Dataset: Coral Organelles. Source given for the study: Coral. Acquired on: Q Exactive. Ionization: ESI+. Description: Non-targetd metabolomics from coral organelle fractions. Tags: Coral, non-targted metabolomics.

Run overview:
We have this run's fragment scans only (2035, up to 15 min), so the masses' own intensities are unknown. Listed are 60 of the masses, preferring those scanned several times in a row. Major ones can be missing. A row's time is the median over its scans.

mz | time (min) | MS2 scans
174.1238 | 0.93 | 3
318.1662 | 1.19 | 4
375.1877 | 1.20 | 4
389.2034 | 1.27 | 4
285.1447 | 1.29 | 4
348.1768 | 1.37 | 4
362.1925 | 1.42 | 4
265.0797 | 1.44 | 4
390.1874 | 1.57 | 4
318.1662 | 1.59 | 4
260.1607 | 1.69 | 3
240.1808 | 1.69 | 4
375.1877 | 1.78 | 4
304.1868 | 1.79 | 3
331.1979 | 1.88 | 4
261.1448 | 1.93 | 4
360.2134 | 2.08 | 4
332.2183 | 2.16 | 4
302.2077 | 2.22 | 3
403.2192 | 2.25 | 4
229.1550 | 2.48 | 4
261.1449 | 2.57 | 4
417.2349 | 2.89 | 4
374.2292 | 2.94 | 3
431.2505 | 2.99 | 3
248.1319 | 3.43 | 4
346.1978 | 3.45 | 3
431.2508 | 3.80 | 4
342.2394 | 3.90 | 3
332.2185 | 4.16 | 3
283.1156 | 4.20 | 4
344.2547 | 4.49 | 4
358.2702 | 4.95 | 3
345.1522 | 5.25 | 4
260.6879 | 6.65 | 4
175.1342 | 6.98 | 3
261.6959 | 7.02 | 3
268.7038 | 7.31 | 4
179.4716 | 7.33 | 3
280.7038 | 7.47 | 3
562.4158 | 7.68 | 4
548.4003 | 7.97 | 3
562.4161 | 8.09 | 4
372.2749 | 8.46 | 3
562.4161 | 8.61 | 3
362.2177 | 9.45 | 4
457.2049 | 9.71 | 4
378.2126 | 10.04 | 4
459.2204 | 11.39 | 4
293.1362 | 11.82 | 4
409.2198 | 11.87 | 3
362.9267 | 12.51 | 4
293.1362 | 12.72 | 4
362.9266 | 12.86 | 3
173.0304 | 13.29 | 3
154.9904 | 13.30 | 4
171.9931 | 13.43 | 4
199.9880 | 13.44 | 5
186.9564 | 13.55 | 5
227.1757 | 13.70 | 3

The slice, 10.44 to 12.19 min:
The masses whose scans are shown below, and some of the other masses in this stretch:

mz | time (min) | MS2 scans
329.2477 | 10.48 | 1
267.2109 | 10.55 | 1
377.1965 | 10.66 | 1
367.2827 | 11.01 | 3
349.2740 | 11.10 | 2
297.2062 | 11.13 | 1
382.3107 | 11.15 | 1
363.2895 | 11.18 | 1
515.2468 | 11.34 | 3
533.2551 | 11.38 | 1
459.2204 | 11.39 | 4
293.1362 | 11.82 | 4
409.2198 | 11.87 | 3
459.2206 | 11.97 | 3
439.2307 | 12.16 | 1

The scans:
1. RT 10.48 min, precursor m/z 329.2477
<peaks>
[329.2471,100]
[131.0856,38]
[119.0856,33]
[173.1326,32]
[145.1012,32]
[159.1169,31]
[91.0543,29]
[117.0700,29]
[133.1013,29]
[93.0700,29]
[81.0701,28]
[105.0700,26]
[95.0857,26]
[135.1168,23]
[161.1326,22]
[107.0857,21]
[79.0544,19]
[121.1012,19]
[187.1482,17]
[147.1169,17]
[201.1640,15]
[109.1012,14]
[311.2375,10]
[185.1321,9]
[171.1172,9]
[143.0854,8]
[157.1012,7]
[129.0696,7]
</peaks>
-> Peaks explained: 131.0856 C10H11+, 119.0856 C9H11+. Composition C22H33O2+; not identified further.

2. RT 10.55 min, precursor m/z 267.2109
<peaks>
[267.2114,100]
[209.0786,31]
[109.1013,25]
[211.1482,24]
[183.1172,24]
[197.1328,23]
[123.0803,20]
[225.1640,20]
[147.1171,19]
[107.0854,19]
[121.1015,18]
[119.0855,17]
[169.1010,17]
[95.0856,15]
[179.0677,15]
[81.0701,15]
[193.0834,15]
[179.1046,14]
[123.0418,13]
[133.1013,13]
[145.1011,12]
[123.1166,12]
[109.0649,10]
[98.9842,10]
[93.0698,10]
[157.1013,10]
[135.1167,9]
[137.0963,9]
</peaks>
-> Losses from the precursor: C3H6 to 225.1640, C4H8 to 211.1482. Fragments: 225.1640 C17H21+, 211.1482 C16H19+, 197.1328 C15H17+, 183.1172 C14H15+, 147.1171 C11H15+, 109.1013 C8H13+. Ion formula probably C20H27+.
Ranked candidates for C20H28O [M+H-H2O]+:
21% 3,4-didehydro retinol, CC(C=CC1=C(C)C=CCC1(C)C)=CC=CC(C)=CCO
79% not listed

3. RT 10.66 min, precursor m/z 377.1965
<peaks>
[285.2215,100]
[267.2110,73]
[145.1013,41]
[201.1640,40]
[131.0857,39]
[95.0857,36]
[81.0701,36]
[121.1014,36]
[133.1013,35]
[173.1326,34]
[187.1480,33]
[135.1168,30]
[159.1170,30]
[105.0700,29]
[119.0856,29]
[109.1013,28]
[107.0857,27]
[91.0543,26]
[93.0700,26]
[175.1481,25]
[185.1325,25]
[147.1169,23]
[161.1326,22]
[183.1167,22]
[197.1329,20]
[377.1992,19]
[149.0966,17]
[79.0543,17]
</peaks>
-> Losses from the precursor: C6H8O6 to 201.1640, C6H12O6 to 197.1329. Ion formula probably C21H29O6+.

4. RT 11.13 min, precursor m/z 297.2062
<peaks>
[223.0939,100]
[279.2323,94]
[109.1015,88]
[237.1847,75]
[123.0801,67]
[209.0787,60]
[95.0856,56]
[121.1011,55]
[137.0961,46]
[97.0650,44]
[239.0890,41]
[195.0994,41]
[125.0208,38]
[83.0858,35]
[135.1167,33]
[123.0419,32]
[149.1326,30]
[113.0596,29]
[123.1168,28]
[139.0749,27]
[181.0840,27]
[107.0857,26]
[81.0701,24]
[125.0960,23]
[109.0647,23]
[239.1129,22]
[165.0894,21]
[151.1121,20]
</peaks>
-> Losses from the precursor: C2H4O2 to 237.1847. Ion formula probably C17H29O4+.
Ranked candidates for C17H28O4 [M+H]+:
31% 10-Deoxymethynolide, CCC1OC(=O)C(C)C(O)C(C)CC(C)C(=O)C=CC1C
3% CC(=O)OCC=C(C)CCC1OC1(C)CCC1OC1(C)C
66% not listed

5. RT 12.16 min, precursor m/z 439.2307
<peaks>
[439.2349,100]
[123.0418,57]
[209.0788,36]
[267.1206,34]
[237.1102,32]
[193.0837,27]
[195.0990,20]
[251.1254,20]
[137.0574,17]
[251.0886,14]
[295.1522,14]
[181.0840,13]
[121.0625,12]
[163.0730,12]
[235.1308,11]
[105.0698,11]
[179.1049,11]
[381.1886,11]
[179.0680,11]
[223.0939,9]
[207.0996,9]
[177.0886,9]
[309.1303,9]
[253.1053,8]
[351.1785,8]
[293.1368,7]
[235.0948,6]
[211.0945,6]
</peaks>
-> Fragments with one fitting formula: 105.0698 C8H9+. Formula candidates: C21H36NaO8+ 0.27. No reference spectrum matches.

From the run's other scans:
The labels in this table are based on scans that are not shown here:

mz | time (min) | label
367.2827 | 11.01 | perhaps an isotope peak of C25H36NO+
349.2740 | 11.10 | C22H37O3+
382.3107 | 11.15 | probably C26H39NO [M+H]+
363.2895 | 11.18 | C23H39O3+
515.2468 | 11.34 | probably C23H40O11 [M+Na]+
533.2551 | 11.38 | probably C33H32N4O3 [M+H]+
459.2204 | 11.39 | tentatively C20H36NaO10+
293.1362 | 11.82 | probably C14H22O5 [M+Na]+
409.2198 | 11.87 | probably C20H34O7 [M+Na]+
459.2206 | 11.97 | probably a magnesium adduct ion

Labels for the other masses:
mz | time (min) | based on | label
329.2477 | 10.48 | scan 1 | C22H33O2+
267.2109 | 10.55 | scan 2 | tentatively C20H27+
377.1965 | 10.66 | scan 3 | tentatively C21H29O6+
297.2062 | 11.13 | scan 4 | tentatively C17H29O4+
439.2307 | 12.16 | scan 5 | unassigned